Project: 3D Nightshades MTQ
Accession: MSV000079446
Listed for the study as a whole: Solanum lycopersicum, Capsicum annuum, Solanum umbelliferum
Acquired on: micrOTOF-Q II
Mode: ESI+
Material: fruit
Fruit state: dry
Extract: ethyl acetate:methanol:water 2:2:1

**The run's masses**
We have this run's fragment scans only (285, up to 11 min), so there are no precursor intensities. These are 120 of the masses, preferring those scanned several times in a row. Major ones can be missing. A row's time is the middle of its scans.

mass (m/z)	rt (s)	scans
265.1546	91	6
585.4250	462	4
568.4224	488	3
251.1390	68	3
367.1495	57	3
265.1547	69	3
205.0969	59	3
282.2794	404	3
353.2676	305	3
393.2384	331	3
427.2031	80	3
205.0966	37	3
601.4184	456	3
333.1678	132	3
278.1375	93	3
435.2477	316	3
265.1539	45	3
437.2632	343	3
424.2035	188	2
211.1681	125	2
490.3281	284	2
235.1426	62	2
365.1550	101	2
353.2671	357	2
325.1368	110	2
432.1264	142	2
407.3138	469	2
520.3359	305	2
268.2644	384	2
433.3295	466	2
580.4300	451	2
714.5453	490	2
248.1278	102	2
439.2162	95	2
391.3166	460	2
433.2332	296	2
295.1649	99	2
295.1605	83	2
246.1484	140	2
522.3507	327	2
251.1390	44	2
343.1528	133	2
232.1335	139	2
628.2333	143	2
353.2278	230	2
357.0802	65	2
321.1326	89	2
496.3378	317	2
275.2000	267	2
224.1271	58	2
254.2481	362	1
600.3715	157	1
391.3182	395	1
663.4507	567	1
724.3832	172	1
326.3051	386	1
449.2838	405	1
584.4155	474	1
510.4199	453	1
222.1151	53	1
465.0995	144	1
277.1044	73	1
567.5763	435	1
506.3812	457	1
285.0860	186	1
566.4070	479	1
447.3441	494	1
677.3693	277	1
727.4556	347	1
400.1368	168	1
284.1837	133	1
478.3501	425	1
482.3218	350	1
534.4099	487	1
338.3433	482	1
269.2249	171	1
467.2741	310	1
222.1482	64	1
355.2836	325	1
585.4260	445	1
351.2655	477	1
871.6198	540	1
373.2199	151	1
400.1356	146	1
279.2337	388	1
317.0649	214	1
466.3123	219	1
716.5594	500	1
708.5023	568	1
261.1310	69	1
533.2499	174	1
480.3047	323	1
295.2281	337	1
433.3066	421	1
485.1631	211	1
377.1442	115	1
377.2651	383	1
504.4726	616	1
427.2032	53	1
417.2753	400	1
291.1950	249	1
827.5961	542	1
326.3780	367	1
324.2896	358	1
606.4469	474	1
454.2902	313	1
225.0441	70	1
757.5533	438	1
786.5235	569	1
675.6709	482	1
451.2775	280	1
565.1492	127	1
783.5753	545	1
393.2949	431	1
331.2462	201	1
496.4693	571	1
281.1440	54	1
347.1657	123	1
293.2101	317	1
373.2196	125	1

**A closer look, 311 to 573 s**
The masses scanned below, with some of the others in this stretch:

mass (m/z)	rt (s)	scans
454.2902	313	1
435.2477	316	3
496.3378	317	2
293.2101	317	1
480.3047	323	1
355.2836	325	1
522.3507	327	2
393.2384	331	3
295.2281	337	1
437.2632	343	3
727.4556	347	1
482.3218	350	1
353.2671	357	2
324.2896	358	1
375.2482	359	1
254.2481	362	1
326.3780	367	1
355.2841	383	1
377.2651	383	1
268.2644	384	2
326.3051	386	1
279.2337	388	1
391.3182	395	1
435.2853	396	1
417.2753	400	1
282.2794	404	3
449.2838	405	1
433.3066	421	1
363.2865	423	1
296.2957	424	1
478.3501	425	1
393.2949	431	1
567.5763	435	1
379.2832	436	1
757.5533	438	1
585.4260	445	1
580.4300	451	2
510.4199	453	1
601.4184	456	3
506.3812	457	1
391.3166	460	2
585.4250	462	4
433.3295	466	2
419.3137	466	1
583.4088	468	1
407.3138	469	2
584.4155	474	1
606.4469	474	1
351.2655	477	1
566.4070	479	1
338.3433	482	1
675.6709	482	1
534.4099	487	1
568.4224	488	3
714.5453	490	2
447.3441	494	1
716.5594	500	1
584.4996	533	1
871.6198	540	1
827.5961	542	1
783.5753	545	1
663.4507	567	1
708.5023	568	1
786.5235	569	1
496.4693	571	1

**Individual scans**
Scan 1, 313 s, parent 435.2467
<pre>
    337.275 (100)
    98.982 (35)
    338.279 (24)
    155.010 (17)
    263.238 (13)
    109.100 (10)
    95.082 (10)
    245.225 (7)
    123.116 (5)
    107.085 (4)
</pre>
Assigned ions: 337.275 C21H37O3+, 263.238 C18H31O+, 245.225 C18H29+, 123.116 C9H15+, 109.100 C8H13+, 98.982 H4O4P+. A weak lead: LPA 18:2, C21H39O7P, [M+H]+.

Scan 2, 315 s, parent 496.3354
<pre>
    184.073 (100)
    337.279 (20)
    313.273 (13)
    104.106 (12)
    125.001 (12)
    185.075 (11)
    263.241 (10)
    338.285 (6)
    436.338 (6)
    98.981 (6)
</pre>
Best ion formula, uncertain: C24H51NO7P+. Likely class: Glycerophospholipids.

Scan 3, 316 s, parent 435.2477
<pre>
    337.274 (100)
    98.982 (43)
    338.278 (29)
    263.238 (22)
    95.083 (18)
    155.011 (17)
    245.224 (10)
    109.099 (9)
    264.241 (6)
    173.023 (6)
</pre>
Mass differences fit H3PO4 to 337.274. Assigned product ions: 337.274 C21H37O3+, 263.238 C18H31O+, 245.224 C18H29+, 98.982 H4O4P+. A weak lead: LPA 18:2, C21H39O7P, [M+H]+.

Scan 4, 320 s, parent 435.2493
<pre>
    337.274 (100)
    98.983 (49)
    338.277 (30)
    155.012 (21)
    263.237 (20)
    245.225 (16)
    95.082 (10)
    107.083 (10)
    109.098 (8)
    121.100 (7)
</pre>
Mass differences fit H3PO4 to 337.274. A weak lead: LPA 18:2, C21H39O7P, [M+H]+.

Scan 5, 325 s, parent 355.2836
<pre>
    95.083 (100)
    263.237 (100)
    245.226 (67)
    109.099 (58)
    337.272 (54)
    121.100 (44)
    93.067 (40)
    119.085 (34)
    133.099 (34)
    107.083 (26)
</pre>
Mass differences fit H2O to 337.272. The ion is C21H39O4+. Likely class: Fatty Acyls.

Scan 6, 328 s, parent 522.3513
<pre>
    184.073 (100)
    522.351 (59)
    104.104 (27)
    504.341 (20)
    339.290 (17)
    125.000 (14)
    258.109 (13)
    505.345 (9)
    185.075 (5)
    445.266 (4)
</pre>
The ion is C26H53NO7P+. Likely class: Glycerophospholipids.

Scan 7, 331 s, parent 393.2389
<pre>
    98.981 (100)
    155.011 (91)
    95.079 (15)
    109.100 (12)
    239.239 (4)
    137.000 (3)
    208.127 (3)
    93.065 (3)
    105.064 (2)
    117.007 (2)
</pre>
The ion is C19H38O6P+. Much of the strong signal is not assigned to this ion.

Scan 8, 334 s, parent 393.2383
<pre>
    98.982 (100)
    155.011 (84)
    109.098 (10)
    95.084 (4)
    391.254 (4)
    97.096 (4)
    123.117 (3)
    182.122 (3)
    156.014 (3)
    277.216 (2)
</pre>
The ion is C19H38O6P+. Much of the strong signal is not assigned to this ion.

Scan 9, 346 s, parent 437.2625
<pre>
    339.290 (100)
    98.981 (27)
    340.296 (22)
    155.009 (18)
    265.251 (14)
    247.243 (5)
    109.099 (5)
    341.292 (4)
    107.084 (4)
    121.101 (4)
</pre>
Ion C21H42O7P+, likely [M+H]+ of C21H41O7P; structure open. Likely class: Glycerophospholipids.

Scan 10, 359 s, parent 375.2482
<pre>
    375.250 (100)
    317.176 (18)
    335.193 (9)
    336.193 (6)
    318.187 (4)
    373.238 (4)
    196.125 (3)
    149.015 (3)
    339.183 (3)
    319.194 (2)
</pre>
The ion is C21H36NaO4+. This ion alone may not settle the call.

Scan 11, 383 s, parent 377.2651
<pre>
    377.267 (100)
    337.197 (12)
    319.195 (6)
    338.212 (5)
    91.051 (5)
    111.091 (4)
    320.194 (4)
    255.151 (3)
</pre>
The ion is C21H38NaO4+. This ion alone may not settle the call.

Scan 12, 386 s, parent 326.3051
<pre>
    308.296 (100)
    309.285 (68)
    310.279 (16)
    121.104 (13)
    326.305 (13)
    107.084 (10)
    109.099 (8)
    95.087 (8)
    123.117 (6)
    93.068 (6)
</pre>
Mass differences fit H2O to 308.296. Fragment formulas: 308.296 C20H38NO+, 123.117 C9H15+, 109.099 C8H13+, 107.084 C8H11+, 95.087 C7H11+, 93.068 C7H9+. Ion C20H40NO2+, likely [M+H]+ of C20H39NO2; structure open.

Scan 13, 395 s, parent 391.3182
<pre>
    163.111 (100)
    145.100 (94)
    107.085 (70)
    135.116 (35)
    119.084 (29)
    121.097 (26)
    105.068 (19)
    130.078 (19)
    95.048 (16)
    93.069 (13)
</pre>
Best ion formula, uncertain: C25H43O3+.

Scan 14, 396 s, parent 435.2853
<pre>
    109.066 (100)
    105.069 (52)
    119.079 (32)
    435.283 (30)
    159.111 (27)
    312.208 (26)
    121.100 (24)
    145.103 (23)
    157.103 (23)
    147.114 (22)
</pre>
Best ion formula, uncertain: C24H39N2O5+.

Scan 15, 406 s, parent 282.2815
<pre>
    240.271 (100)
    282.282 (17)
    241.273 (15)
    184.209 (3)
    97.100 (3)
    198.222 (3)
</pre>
Mass differences fit C2H2O to 240.271. The ion is C18H36NO+.

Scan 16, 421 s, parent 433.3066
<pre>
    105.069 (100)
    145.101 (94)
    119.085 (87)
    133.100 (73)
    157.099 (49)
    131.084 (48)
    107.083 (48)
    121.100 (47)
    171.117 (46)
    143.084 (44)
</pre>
Best ion formula, uncertain: C30H41O2+.
Ranked candidates for C30H40O2 [M+H]+:
beta-Citraurin, CC(C=O)=CC=CC(C)=CC=CC=C(C)C=CC=C(C)C=CC1=C(C)CC(O)CC1(C)C 0.40
not listed 0.60

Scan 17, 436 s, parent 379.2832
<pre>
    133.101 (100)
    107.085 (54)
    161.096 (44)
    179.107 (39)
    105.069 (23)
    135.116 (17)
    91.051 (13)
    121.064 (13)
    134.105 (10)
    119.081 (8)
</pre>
Peaks explained: 133.101 C10H13+, 107.085 C8H11+. Ion C23H39O4+, likely [M+H]+ of C23H38O4; structure open.
Ranked candidates for C23H38O4 [M+H]+:
CCCCCCCCCCCC(=O)OC1CC(C)(C)C2=CC(=O)OC2(C)C1 (in silico) 0.19
not listed 0.81

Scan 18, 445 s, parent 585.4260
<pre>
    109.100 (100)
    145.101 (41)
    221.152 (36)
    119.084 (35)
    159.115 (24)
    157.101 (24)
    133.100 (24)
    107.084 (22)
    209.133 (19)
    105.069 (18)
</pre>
Fragments: 221.152 C14H21O2+, 145.101 C11H13+, 109.100 C8H13+. Ion C40H57O3+, likely [M+H]+ of C40H56O3; structure open. Likely class: Prenol lipids.
Ranked candidates for C40H56O3 [M+H]+:
Antheraxanthin, CC(C=CC=C(C)C=CC1=C(C)CC(O)CC1(C)C)=CC=CC=C(C)C=CC=C(C)C=CC12OC1(C)CC(O)CC2(C)C 0.24
capsanthin, CC(C=CC=C(C)C=CC(=O)C1(C)CC(O)CC1(C)C)=CC=CC=C(C)C=CC=C(C)C=CC1=C(C)CC(O)CC1(C)C 0.21
CC(=O)CCCC(C)(C)C(=O)C=CC(C)=CC=CC(C)=CC=CC=C(C)C=CC=C(C)C=CC12OC1(C)CCCC2(C)C 0.04
not listed 0.51

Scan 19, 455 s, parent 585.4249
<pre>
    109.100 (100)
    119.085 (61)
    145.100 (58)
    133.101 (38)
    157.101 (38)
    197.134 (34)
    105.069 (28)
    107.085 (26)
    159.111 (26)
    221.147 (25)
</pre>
Ion C40H57O3+, likely [M+H]+ of C40H56O3; structure open. Likely class: Prenol lipids.
Ranked candidates for C40H56O3 [M+H]+:
Antheraxanthin, CC(C=CC=C(C)C=CC1=C(C)CC(O)CC1(C)C)=CC=CC=C(C)C=CC=C(C)C=CC12OC1(C)CC(O)CC2(C)C 0.24
capsanthin, CC(C=CC=C(C)C=CC(=O)C1(C)CC(O)CC1(C)C)=CC=CC=C(C)C=CC=C(C)C=CC1=C(C)CC(O)CC1(C)C 0.21
CC(=O)CCCC(C)(C)C(=O)C=CC(C)=CC=CC(C)=CC=CC=C(C)C=CC=C(C)C=CC12OC1(C)CCCC2(C)C 0.04
not listed 0.51

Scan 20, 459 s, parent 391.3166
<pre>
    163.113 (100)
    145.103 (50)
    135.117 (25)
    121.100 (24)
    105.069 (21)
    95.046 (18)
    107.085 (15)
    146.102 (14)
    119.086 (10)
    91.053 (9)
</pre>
Best ion formula, uncertain: C25H43O3+.

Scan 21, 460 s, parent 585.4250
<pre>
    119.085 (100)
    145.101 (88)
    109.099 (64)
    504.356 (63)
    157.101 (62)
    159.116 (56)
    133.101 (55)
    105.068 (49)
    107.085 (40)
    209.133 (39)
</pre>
Ion C40H57O3+, likely [M+H]+ of C40H56O3; structure open. Likely class: Prenol lipids. A better scan would help confirm this.
Ranked candidates for C40H56O3 [M+H]+:
Antheraxanthin, CC(C=CC=C(C)C=CC1=C(C)CC(O)CC1(C)C)=CC=CC=C(C)C=CC=C(C)C=CC12OC1(C)CC(O)CC2(C)C 0.19
capsanthin, CC(C=CC=C(C)C=CC(=O)C1(C)CC(O)CC1(C)C)=CC=CC=C(C)C=CC=C(C)C=CC1=C(C)CC(O)CC1(C)C 0.17
CC(=O)CCCC(C)(C)C(=O)C=CC(C)=CC=CC(C)=CC=CC=C(C)C=CC=C(C)C=CC12OC1(C)CCCC2(C)C 0.03
not listed 0.61

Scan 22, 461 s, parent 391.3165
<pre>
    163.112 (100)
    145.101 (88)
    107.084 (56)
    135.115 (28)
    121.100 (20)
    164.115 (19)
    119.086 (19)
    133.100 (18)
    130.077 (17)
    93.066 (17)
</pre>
Fragment formulas: 163.112 C11H15O+, 145.101 C11H13+, 107.084 C8H11+. Best ion formula, uncertain: C25H43O3+.

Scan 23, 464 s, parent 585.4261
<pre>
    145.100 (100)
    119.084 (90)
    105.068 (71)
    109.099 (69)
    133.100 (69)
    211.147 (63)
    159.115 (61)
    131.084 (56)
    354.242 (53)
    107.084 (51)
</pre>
[M+H]+ of C40H56O3; probably Antheraxanthin, CC(C=CC=C(C)C=CC1=C(C)CC(O)CC1(C)C)=CC=CC=C(C)C=CC=C(C)C=CC12OC1(C)CC(O)CC2(C)C or a near isomer. Likely class: Prenol lipids.
Ranked candidates for C40H56O3 [M+H]+:
Antheraxanthin, CC(C=CC=C(C)C=CC1=C(C)CC(O)CC1(C)C)=CC=CC=C(C)C=CC=C(C)C=CC12OC1(C)CC(O)CC2(C)C 0.50
Flavoxanthin, CC(C=CC=C(C)C=CC1C(C)=CC(O)CC1(C)C)=CC=CC=C(C)C=CC=C(C)C1C=C2C(C)(C)CC(O)CC2(C)O1 0.14
CC(C=CC=C(C)C=CC1C(C)=CC(O)CC1(C)C)=CC=CC=C(C)C=CC=C(C)C=CC1(O)C(C)=CC(O)CC1(C)C 0.07
not listed 0.29

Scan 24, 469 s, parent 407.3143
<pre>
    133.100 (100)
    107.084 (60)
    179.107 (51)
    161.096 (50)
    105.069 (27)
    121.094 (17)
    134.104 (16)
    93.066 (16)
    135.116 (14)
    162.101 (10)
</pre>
Ion C25H43O4+, likely [M+H]+ of C25H42O4; structure open.
Ranked candidates for C25H42O4 [M+H]+:
CCCCCCCCCCCCCC(=O)OC1CC(C)(C)C2=CC(=O)OC2(C)C1 (in silico) 0.21
not listed 0.79

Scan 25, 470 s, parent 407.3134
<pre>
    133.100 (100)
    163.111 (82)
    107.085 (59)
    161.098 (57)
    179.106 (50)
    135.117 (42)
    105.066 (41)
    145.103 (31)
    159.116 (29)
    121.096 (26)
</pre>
Best ion formula, uncertain: C25H43O4+.

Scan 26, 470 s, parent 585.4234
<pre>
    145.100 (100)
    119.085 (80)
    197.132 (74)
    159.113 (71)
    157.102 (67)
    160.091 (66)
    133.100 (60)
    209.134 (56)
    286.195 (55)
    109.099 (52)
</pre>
[M+H]+ of C40H56O3; a weak lead is Antheraxanthin, CC(C=CC=C(C)C=CC1=C(C)CC(O)CC1(C)C)=CC=CC=C(C)C=CC=C(C)C=CC12OC1(C)CC(O)CC2(C)C or something close to it. A better scan would help confirm this.
Ranked candidates for C40H56O3 [M+H]+:
Antheraxanthin, CC(C=CC=C(C)C=CC1=C(C)CC(O)CC1(C)C)=CC=CC=C(C)C=CC=C(C)C=CC12OC1(C)CC(O)CC2(C)C 0.42
Flavoxanthin, CC(C=CC=C(C)C=CC1C(C)=CC(O)CC1(C)C)=CC=CC=C(C)C=CC=C(C)C1C=C2C(C)(C)CC(O)CC2(C)O1 0.11
CC(C=CC=C(C)C=CC1C(C)=CC(O)CC1(C)C)=CC=CC=C(C)C=CC=C(C)C=CC1(O)C(C)=CC(O)CC1(C)C 0.06
not listed 0.41

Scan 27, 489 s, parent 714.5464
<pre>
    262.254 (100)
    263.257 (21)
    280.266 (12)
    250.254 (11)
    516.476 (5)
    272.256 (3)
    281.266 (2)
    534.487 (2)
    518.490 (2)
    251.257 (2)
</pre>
A weak lead: HexCer 34:2;O3, C40H75NO9, [M+H]+.

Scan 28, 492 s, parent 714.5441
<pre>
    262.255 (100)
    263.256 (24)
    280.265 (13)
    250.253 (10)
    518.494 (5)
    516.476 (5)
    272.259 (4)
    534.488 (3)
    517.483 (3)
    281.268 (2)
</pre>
Fragment formulas: 280.265 C18H34NO+, 262.255 C18H32N+, 250.253 C17H32N+. A weak lead: HexCer 34:2;O3, C40H75NO9, [M+H]+.

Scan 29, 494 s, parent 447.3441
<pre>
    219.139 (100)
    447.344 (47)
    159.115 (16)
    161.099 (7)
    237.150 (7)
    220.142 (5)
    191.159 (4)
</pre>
Best ion formula, uncertain: C28H47O4+.

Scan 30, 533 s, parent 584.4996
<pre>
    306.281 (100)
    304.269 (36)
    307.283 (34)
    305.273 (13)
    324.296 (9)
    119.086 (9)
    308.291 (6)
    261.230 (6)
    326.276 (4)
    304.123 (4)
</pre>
Assigned ions: 308.291 C20H38NO+, 306.281 C20H36NO+, 119.086 C9H11+. Ion C38H66NO3+, likely [M+H]+ of C38H65NO3; structure open. Likely class: Fatty Acyls.
Ranked candidates for C38H65NO3 [M+H]+:
CCC=CCC=CCC=CCCCCCCCC(=O)NCCOC(=O)CCCCCCCC=CCC=CCCCCC (in silico) 0.11
not listed 0.89

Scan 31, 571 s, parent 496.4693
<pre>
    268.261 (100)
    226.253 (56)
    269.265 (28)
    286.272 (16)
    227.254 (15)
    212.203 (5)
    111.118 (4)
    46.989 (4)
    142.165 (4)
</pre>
Peaks explained: 286.272 C17H36NO2+, 268.261 C17H34NO+, 226.253 C15H32N+. Ion C31H62NO3+, likely [M+H]+ of C31H61NO3; structure open.

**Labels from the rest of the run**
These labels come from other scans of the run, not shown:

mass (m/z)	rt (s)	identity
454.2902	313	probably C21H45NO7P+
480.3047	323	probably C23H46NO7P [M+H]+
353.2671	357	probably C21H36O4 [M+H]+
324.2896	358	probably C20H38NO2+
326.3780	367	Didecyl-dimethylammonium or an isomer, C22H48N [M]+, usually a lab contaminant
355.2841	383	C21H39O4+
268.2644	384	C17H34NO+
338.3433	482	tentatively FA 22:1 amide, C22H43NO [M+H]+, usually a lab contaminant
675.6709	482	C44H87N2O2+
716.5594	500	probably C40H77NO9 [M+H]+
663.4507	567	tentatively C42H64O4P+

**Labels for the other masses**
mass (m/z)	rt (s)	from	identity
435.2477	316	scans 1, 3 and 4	tentatively LPA 18:2, C21H39O7P [M+H]+
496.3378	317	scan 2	tentatively C24H51NO7P+
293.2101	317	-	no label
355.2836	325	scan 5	C21H39O4+
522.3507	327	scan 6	C26H53NO7P+
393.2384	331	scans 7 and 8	probably C19H38O6P+ (the spectrum may be mixed)
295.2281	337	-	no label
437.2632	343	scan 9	probably C21H41O7P [M+H]+
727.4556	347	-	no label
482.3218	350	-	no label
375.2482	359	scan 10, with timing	probably [M+Na]+ of the molecule that gives 353.2671 (C21H36O4)
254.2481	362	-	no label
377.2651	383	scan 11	probably C21H38NaO4+
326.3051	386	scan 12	probably C20H39NO2 [M+H]+
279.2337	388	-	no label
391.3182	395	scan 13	tentatively C25H43O3+
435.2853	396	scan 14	tentatively C24H39N2O5+
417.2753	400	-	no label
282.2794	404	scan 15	probably C18H36NO+
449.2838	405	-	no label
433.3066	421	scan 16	tentatively C30H41O2+
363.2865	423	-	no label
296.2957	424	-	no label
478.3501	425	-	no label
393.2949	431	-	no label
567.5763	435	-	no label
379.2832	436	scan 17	probably C23H38O4 [M+H]+
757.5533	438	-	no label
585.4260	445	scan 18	probably C40H56O3 [M+H]+
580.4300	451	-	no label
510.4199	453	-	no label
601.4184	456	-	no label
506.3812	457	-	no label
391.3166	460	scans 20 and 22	tentatively C25H43O3+
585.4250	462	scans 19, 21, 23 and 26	likely Antheraxanthin or an isomer, C40H56O3 [M+H]+
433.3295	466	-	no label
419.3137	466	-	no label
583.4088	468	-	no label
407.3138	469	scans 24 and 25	probably C25H42O4 [M+H]+
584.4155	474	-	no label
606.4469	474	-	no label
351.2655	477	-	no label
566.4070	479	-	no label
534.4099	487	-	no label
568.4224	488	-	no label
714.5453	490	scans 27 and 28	tentatively HexCer 34:2;O3, C40H75NO9 [M+H]+
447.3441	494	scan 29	tentatively C28H47O4+
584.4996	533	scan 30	probably C38H65NO3 [M+H]+
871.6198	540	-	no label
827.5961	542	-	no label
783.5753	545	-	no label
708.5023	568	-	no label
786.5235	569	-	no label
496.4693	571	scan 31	probably C31H61NO3 [M+H]+

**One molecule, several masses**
- At 357 s, 2 masses probably come from one molecule, C21H36O4: 353.2671 [M+H]+ and 375.2482 [M+Na]+.